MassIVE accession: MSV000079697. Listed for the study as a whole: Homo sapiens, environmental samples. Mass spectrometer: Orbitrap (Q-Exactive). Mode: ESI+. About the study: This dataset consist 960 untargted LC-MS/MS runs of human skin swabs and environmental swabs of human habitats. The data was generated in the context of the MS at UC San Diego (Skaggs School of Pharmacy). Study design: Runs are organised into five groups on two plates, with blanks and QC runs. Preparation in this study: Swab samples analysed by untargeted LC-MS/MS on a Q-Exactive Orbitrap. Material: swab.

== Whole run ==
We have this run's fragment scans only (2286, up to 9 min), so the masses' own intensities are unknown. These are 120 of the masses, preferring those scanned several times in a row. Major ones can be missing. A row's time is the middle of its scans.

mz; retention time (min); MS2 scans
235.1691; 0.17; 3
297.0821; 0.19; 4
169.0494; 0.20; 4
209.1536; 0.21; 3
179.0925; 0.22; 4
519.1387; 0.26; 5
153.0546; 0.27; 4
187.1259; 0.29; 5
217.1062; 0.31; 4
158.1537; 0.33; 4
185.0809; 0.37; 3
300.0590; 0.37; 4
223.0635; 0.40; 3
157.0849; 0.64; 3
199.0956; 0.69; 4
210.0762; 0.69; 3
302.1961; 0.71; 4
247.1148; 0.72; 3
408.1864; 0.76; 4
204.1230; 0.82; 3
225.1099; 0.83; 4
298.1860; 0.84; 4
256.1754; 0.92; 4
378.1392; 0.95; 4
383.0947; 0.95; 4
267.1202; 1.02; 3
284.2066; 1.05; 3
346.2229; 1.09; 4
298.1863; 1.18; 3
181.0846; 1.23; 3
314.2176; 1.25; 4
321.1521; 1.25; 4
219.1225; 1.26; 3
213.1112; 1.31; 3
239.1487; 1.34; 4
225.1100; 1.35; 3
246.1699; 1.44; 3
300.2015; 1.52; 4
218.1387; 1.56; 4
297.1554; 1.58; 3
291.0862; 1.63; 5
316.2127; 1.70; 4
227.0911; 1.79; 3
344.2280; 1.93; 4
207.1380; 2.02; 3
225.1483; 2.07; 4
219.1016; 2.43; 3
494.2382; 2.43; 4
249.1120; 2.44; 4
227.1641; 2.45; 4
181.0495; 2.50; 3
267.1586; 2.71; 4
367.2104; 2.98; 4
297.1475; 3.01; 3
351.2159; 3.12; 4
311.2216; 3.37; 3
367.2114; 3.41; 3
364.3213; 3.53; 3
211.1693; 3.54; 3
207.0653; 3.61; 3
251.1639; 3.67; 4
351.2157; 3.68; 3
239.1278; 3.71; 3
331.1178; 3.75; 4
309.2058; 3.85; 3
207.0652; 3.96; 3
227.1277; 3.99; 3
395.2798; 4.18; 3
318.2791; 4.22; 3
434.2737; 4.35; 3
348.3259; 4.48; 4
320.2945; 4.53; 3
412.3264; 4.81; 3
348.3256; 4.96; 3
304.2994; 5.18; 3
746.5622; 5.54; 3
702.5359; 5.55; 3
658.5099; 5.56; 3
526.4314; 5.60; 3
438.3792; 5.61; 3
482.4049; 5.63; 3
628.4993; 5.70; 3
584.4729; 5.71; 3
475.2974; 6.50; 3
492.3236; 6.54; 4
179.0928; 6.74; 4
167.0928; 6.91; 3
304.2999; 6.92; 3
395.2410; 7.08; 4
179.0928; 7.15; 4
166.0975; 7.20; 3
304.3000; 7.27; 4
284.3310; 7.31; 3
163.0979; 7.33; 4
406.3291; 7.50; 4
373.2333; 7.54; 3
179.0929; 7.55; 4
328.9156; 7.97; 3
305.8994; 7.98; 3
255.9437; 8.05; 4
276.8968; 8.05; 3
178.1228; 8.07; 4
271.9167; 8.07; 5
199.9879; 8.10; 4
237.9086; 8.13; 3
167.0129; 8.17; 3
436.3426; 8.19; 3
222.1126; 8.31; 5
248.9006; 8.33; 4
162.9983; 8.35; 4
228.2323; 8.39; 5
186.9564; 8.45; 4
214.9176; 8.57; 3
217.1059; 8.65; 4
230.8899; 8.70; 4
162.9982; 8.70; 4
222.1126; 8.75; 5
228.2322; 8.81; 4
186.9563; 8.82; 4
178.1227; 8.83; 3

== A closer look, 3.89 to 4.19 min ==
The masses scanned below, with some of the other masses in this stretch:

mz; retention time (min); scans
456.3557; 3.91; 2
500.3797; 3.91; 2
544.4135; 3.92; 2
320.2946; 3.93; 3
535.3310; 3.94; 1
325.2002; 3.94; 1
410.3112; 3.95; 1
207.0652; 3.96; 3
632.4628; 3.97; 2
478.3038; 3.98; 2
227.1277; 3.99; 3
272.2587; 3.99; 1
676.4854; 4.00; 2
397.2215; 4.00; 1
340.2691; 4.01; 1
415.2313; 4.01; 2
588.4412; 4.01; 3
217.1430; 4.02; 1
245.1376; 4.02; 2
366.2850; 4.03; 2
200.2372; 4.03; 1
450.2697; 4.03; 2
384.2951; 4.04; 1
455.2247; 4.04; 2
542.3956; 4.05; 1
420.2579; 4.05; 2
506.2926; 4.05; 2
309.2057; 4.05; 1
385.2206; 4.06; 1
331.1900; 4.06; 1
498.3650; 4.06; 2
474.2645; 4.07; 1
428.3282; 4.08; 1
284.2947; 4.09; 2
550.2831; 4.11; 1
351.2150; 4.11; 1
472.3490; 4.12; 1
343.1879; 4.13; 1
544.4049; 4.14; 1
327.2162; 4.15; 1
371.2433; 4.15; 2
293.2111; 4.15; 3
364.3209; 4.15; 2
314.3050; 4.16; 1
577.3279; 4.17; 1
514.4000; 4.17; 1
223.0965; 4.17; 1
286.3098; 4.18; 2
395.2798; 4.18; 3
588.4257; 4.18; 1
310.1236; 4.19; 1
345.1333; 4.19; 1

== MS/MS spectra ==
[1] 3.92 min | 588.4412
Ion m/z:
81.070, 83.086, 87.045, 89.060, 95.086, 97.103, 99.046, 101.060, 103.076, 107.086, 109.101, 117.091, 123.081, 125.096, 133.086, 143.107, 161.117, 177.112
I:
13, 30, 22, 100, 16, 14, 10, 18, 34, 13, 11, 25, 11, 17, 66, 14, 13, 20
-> Fragments with one fitting formula: 161.117 C8H17O3+, 143.107 C8H15O2+, 125.096 C8H13O+, 123.081 C8H11O+, 117.091 C6H13O2+, 109.101 C8H13+, 107.086 C8H11+, 103.076 C5H11O2+, 101.060 C5H9O2+, 95.086 C7H11+, 89.060 C4H9O2+, 87.045 C4H7O2+, 83.086 C6H11+, 81.070 C6H9+. Commonly read as 89.060 (polyethylene glycol unit), though other structures fit. No confident formula. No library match.

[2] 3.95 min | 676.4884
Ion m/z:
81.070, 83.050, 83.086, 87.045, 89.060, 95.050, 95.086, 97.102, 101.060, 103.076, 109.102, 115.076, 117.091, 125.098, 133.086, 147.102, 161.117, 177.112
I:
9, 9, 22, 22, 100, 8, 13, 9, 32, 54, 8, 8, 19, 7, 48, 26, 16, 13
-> C32H70NO13+; most likely C32H66O13 as [M+NH4]+. No structure assigned.
Peaks:
177.112 = C8H17O4+
161.117 = C8H17O3+
147.102 = C7H15O3+
117.091 = C6H13O2+
115.076 = C6H11O2+
109.102 = C8H13+
103.076 = C5H11O2+
101.060 = C5H9O2+
97.102 = C7H13+
95.086 = C7H11+
95.050 = C6H7O+
89.060 = C4H9O2+
87.045 = C4H7O2+
83.086 = C6H11+
81.070 = C6H9+

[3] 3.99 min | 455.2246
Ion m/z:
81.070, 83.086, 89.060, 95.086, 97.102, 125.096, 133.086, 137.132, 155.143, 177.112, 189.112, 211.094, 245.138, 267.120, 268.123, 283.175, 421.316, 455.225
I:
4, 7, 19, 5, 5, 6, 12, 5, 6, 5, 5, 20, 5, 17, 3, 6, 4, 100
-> Best ion formula, uncertain: C21H36NaO9+.
Peaks:
455.225 = precursor
283.175 = C12H27O7+
267.120 = C12H20NaO5+
245.138 = C12H21O5+
211.094 = C9H16NaO4+
189.112 = C9H17O4+
177.112 = C8H17O4+
155.143 = C10H19O+
137.132 = C10H17+
125.096 = C8H13O+
97.102 = C7H13+
95.086 = C7H11+
89.060 = C4H9O2+
83.086 = C6H11+
81.070 = C6H9+

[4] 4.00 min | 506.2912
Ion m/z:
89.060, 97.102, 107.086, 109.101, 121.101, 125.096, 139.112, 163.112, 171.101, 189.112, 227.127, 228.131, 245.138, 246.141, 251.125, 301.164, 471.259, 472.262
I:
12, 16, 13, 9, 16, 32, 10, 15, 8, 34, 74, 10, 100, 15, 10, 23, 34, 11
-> Fragments with one fitting formula: 139.112 C9H15O+, 125.096 C8H13O+, 121.101 C9H13+, 109.101 C8H13+, 107.086 C8H11+, 97.102 C7H13+, 89.060 C4H9O2+. No confident formula. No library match.

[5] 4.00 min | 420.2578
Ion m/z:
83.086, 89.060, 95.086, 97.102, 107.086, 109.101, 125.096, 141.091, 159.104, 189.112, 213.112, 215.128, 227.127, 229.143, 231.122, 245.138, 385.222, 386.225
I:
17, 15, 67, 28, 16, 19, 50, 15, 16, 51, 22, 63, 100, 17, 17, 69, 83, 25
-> Best ion formula, uncertain: C20H38NO8+.
Peaks:
385.222 = C20H33O7+ (H2O + NH3 lost)
245.138 = C12H21O5+
231.122 = C11H19O5+
229.143 = C12H21O4+
227.127 = C12H19O4+
215.128 = C11H19O4+
213.112 = C11H17O4+
189.112 = C9H17O4+
159.104 = C11H13N+•
141.091 = C8H13O2+
125.096 = C8H13O+
109.101 = C8H13+
107.086 = C8H11+
97.102 = C7H13+
95.086 = C7H11+
89.060 = C4H9O2+
83.086 = C6H11+

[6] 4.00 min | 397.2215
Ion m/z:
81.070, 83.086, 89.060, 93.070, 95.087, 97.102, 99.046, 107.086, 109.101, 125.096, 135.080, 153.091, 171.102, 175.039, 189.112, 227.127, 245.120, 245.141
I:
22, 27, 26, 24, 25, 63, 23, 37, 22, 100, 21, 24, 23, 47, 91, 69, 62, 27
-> Tentative formulas, best first: C21H33O7+ 0.56. Top candidate: [M+H]+ of C21H32O7. If C21H33O7+: peaks explained: 227.127 C12H19O4+, 189.112 C9H17O4+, 175.039 C10H7O3+, 171.102 C9H15O3+, 153.091 C9H13O2+, 135.080 C9H11O+, 125.096 C8H13O+, 109.101 C8H13+, 107.086 C8H11+, 97.102 C7H13+, 93.070 C7H9+, 89.060 C4H9O2+, 83.086 C6H11+, 81.070 C6H9+. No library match.

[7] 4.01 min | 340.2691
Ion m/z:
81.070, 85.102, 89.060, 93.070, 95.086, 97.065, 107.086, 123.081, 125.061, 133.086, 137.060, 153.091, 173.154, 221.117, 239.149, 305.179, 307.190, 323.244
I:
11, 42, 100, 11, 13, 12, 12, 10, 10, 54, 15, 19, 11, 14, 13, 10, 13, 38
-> C16H38NO6+; most likely C16H34O6 as [M+NH4]+. No structure assigned. Class: Organooxygen compounds.
Peaks:
323.244 = C16H35O6+ (NH3 lost)
239.149 = C10H23O6+
173.154 = C10H21O2+
153.091 = C9H13O2+
137.060 = C8H9O2+
123.081 = C8H11O+
107.086 = C8H11+
97.065 = C6H9O+
95.086 = C7H11+
93.070 = C7H9+
89.060 = C4H9O2+
85.102 = C6H13+
81.070 = C6H9+

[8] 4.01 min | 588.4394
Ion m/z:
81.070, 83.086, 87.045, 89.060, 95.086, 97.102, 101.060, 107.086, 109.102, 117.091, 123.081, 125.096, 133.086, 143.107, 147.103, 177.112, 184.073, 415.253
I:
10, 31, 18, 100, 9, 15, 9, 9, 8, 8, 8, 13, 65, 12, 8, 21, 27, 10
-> Fragments with one fitting formula: 143.107 C8H15O2+, 125.096 C8H13O+, 123.081 C8H11O+, 117.091 C6H13O2+, 109.102 C8H13+, 107.086 C8H11+, 101.060 C5H9O2+, 97.102 C7H13+, 95.086 C7H11+, 89.060 C4H9O2+, 87.045 C4H7O2+, 83.086 C6H11+, 81.070 C6H9+. Commonly read as 89.060 (polyethylene glycol unit), though other structures fit. No confident formula. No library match.

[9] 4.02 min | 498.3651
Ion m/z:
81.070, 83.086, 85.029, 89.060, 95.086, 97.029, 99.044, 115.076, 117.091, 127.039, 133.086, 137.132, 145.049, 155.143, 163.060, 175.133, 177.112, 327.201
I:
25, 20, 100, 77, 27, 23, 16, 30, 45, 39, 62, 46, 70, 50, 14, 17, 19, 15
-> Best ion formula, uncertain: C24H52NO9+. A better scan would help confirm this.
Peaks:
327.201 = C14H31O8+
177.112 = C8H17O4+
175.133 = C9H19O3+
163.060 = C6H11O5+
155.143 = C10H19O+
145.049 = C6H9O4+
137.132 = C10H17+
127.039 = C6H7O3+
117.091 = C6H13O2+
115.076 = C6H11O2+
99.044 = C5H7O2+
97.029 = C5H5O2+
95.086 = C7H11+
89.060 = C4H9O2+
85.029 = C4H5O2+
83.086 = C6H11+
81.070 = C6H9+

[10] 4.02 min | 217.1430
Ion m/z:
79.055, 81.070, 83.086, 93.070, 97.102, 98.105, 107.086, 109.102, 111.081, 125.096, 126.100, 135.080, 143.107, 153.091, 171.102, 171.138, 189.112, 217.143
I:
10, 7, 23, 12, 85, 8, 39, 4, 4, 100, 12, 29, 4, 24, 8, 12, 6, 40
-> [M+H]+ of C11H20O4; best candidate, uncertain: azelaic acid monoethyl ester, CCOC(=O)CCCCCCCC(=O)O.
Peaks:
217.143 = precursor
189.112 = C9H17O4+ (C2H4 lost)
171.138 = C10H19O2+ (CH2O2 lost)
171.102 = C9H15O3+ (C2H6O lost)
153.091 = C9H13O2+
143.107 = C8H15O2+ (C3H6O2 lost)
135.080 = C9H11O+
125.096 = C8H13O+ (C3H8O3 lost)
111.081 = C7H11O+
109.102 = C8H13+
107.086 = C8H11+
97.102 = C7H13+
93.070 = C7H9+
83.086 = C6H11+
81.070 = C6H9+
79.055 = C6H7+
Chance of each structure for C11H20O4 [M+H]+:
azelaic acid monoethyl ester, CCOC(=O)CCCCCCCC(=O)O: 0.55
Undecanedioic acid, O=C(O)CCCCCCCCCC(=O)O: 0.03
not listed: 0.42

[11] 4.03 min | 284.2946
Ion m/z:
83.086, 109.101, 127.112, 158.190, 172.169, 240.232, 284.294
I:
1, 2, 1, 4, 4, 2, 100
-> C18H38NO+; most likely C18H38NO as [M]+. No structure assigned.
Peaks:
284.294 = precursor
240.232 = C15H30NO+ (C3H8 lost)
172.169 = C10H22NO+
158.190 = C10H24N+
127.112 = C8H15O+
109.101 = C8H13+
83.086 = C6H11+
Chance of each structure for C18H38NO [M]+:
CCCCCCCC[N+](C)(C)CCCCCCC(C)=O (in silico): 0.18
not listed: 0.82

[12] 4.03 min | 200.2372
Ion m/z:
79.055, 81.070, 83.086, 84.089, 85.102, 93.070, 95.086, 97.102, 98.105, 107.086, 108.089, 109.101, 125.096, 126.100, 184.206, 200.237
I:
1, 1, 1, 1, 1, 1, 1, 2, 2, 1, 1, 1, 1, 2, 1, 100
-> Best ion formula, uncertain: C13H30N+. May be an in-source fragment.

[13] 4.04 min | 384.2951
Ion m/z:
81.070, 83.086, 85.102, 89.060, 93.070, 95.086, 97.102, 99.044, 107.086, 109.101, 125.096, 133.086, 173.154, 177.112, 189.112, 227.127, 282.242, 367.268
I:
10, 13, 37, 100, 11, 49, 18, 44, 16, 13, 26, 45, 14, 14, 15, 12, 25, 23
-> The ion is C18H42NO7+. Class: Organooxygen compounds.
Peaks:
367.268 = C18H39O7+ (NH3 lost)
282.242 = C17H32NO2+
189.112 = C9H17O4+
177.112 = C8H17O4+
173.154 = C10H21O2+
125.096 = C8H13O+
109.101 = C8H13+
107.086 = C8H11+
99.044 = C5H7O2+
97.102 = C7H13+
95.086 = C7H11+
93.070 = C7H9+
89.060 = C4H9O2+
85.102 = C6H13+
83.086 = C6H11+
81.070 = C6H9+

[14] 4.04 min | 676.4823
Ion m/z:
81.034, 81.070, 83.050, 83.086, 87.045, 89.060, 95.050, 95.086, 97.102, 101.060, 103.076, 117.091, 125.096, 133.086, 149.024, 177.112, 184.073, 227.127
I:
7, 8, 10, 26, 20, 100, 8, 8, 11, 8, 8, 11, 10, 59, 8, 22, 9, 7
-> C32H70NO13+; most likely C32H66O13 as [M+NH4]+. No structure assigned.
Peaks:
177.112 = C8H17O4+
149.024 = C8H5O3+
125.096 = C8H13O+
117.091 = C6H13O2+
103.076 = C5H11O2+
101.060 = C5H9O2+
97.102 = C7H13+
95.086 = C7H11+
95.050 = C6H7O+
89.060 = C4H9O2+
87.045 = C4H7O2+
83.086 = C6H11+
83.050 = C5H7O+
81.070 = C6H9+
81.034 = C5H5O+
Chance of each structure for C32H66O13 [M+NH4]+:
CCCCCCCCOCCOCCOCCOCCOCCOCCOCCOCCOCCOCCOCCOCCO: 0.20
not listed: 0.80

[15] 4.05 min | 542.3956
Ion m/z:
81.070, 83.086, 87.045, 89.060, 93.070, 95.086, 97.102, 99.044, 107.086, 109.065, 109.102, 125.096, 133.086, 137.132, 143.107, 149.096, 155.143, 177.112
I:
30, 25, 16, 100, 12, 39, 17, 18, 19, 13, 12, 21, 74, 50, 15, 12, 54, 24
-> Fragments with one fitting formula: 149.096 C10H13O+, 143.107 C8H15O2+, 137.132 C10H17+, 125.096 C8H13O+, 109.102 C8H13+, 109.065 C7H9O+, 107.086 C8H11+, 99.044 C5H7O2+, 97.102 C7H13+, 95.086 C7H11+, 93.070 C7H9+, 89.060 C4H9O2+, 87.045 C4H7O2+, 83.086 C6H11+, 81.070 C6H9+. Commonly read as 89.060 (polyethylene glycol unit), though other structures fit. No confident formula. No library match.

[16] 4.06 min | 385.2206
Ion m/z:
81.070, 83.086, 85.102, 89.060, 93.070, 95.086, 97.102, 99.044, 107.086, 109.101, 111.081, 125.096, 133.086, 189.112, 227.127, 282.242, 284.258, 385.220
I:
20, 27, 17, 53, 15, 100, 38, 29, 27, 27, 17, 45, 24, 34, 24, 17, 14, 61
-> Fragments with one fitting formula: 125.096 C8H13O+, 111.081 C7H11O+, 109.101 C8H13+, 107.086 C8H11+, 99.044 C5H7O2+, 97.102 C7H13+, 95.086 C7H11+, 93.070 C7H9+, 89.060 C4H9O2+, 85.102 C6H13+, 83.086 C6H11+, 81.070 C6H9+. Commonly read as 89.060 (polyethylene glycol unit), though other structures fit. Tentative formulas, best first: C20H33O7+ 0.25. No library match.

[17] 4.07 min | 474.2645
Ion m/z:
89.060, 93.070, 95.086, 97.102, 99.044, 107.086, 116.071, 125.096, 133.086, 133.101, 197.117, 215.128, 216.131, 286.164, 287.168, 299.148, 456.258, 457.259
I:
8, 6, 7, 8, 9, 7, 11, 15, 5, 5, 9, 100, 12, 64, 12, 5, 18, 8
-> Fragments with one fitting formula: 125.096 C8H13O+, 116.071 C5H10NO2+, 107.086 C8H11+, 99.044 C5H7O2+, 97.102 C7H13+, 95.086 C7H11+, 93.070 C7H9+, 89.060 C4H9O2+. No confident formula. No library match.

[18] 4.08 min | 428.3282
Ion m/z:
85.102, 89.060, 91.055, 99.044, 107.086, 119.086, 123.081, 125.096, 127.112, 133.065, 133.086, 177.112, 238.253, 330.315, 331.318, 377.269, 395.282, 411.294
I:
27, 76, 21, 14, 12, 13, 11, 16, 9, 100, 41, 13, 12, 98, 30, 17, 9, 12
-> Fragments with one fitting formula: 127.112 C8H15O+, 125.096 C8H13O+, 123.081 C8H11O+, 119.086 C9H11+, 107.086 C8H11+, 99.044 C5H7O2+, 91.055 C7H7+, 89.060 C4H9O2+, 85.102 C6H13+. Commonly read as 91.055 (benzyl or tropylium), 89.060 (polyethylene glycol unit), though other structures fit. No confident formula. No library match.

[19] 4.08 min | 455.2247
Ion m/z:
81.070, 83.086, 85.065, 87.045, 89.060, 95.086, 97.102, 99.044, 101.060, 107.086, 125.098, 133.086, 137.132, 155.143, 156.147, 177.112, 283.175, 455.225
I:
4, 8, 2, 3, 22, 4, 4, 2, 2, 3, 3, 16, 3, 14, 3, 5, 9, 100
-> Best ion formula, uncertain: C21H36NaO9+.
Peaks:
455.225 = precursor
283.175 = C12H27O7+
177.112 = C8H17O4+
155.143 = C10H19O+
137.132 = C10H17+
107.086 = C8H11+
101.060 = C5H9O2+
99.044 = C5H7O2+
97.102 = C7H13+
95.086 = C7H11+
89.060 = C4H9O2+
87.045 = C4H7O2+
85.065 = C5H9O+
83.086 = C6H11+
81.070 = C6H9+

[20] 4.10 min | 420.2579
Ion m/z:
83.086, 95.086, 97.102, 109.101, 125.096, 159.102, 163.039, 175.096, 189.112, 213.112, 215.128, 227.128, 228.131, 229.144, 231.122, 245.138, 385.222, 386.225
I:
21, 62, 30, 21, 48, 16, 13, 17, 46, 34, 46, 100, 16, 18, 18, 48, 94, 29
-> Best ion formula, uncertain: C20H38NO8+.
Peaks:
385.222 = C20H33O7+ (H2O + NH3 lost)
245.138 = C12H21O5+
231.122 = C11H19O5+
229.144 = C12H21O4+
227.128 = C12H19O4+
215.128 = C11H19O4+
213.112 = C11H17O4+
189.112 = C9H17O4+
175.096 = C8H15O4+
163.039 = C9H7O3+
159.102 = C8H15O3+
125.096 = C8H13O+
109.101 = C8H13+
97.102 = C7H13+
95.086 = C7H11+
83.086 = C6H11+

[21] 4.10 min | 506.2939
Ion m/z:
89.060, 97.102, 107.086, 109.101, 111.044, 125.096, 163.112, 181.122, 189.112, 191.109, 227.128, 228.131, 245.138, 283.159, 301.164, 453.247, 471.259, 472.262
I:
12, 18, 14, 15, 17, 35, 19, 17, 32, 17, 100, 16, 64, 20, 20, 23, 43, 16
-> Best ion formula, uncertain: C24H44NO10+.
Peaks:
471.259 = C24H39O9+ (H2O + NH3 lost)
453.247 = C24H37O8+ (2 H2O + NH3 lost)
301.164 = C15H25O6+
245.138 = C12H21O5+
227.128 = C12H19O4+
189.112 = C9H17O4+
181.122 = C11H17O2+
163.112 = C11H15O+
125.096 = C8H13O+
111.044 = C6H7O2+
109.101 = C8H13+
107.086 = C8H11+
97.102 = C7H13+
89.060 = C4H9O2+

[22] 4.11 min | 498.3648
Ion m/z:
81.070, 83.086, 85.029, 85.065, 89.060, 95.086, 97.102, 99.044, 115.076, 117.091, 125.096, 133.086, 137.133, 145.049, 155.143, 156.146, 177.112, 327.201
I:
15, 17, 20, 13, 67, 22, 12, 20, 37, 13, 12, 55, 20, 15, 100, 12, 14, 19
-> Best ion formula, uncertain: C24H52NO9+. A better scan would help confirm this.
Peaks:
327.201 = C14H31O8+
177.112 = C8H17O4+
155.143 = C10H19O+
145.049 = C6H9O4+
137.133 = C10H17+
125.096 = C8H13O+
117.091 = C6H13O2+
115.076 = C6H11O2+
99.044 = C5H7O2+
97.102 = C7H13+
95.086 = C7H11+
89.060 = C4H9O2+
85.065 = C5H9O+
85.029 = C4H5O2+
83.086 = C6H11+
81.070 = C6H9+

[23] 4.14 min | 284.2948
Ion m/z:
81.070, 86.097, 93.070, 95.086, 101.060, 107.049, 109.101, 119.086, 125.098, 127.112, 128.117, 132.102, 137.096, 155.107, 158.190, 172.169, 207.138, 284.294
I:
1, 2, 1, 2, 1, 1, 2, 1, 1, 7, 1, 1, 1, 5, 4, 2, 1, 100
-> Best ion formula, uncertain: C18H38NO+.
Peaks:
284.294 = precursor
172.169 = C10H22NO+
158.190 = C10H24N+
127.112 = C8H15O+
109.101 = C8H13+
95.086 = C7H11+
93.070 = C7H9+
86.097 = C5H12N+
81.070 = C6H9+

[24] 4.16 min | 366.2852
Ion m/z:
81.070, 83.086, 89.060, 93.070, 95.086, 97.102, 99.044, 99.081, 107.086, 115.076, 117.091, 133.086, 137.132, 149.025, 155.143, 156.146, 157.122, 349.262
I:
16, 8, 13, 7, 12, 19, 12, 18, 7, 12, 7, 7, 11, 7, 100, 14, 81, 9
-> C18H40NO6+; most likely C18H36O6 as [M+NH4]+. No structure assigned. A better scan would help confirm this.
Peaks:
157.122 = C9H17O2+
155.143 = C10H19O+
137.132 = C10H17+
117.091 = C6H13O2+
115.076 = C6H11O2+
107.086 = C8H11+
99.081 = C6H11O+
99.044 = C5H7O2+
97.102 = C7H13+
95.086 = C7H11+
93.070 = C7H9+
89.060 = C4H9O2+
83.086 = C6H11+
81.070 = C6H9+
Chance of each structure for C18H36O6 [M+NH4]+:
C=CCOCC(C)OCC(C)OCC(C)OCC(C)OCC(C)O: 0.16
CC1COC(C)COC(C)COC(C)COC(C)COC(C)CO1: 0.10
1,5,9,13,17,21-hexaoxacyclotetracosane, C1COCCCOCCCOCCCOCCCOCCCOC1: 0.07
C=CCOC(C)COC(C)COC(C)COC(C)COC(C)CO: 0.04
not listed: 0.63

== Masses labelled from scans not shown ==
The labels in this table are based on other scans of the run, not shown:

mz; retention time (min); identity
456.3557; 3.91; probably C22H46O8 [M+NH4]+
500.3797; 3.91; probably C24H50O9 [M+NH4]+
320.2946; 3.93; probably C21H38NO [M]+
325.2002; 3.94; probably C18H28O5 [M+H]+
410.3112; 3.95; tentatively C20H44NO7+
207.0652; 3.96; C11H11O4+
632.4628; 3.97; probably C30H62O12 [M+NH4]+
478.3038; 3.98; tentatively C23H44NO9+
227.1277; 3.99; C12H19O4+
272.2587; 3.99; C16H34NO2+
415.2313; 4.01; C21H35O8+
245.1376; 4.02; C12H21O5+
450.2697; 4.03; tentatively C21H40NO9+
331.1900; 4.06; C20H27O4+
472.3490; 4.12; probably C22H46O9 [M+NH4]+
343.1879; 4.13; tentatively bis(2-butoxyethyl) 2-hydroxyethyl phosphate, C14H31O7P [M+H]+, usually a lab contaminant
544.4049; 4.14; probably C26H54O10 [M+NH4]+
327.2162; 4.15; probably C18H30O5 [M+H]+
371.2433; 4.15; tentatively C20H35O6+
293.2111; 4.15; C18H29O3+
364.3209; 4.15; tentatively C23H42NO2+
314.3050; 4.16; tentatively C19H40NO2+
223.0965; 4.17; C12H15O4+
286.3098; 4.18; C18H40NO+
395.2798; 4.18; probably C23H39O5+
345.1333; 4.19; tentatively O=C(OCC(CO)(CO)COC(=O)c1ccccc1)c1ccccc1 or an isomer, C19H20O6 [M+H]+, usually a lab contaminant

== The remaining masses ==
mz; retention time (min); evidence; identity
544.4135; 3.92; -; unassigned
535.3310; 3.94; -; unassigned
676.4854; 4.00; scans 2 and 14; probably C32H66O13 [M+NH4]+
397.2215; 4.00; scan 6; unassigned
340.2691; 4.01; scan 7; probably C16H34O6 [M+NH4]+
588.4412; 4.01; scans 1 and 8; unassigned
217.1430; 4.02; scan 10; tentatively azelaic acid monoethyl ester, C11H20O4 [M+H]+
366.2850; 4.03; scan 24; probably C18H36O6 [M+NH4]+
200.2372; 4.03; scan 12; tentatively C13H30N+
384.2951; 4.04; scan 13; C18H42NO7+
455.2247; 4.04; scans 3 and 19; tentatively C21H36NaO9+
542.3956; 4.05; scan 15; unassigned
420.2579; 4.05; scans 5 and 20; tentatively C20H38NO8+
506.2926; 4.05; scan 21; tentatively C24H44NO10+
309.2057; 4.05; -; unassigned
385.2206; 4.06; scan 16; unassigned
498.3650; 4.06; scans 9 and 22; tentatively C24H52NO9+
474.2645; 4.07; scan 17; unassigned
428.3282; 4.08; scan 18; unassigned
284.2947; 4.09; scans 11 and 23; probably C18H38NO [M]+
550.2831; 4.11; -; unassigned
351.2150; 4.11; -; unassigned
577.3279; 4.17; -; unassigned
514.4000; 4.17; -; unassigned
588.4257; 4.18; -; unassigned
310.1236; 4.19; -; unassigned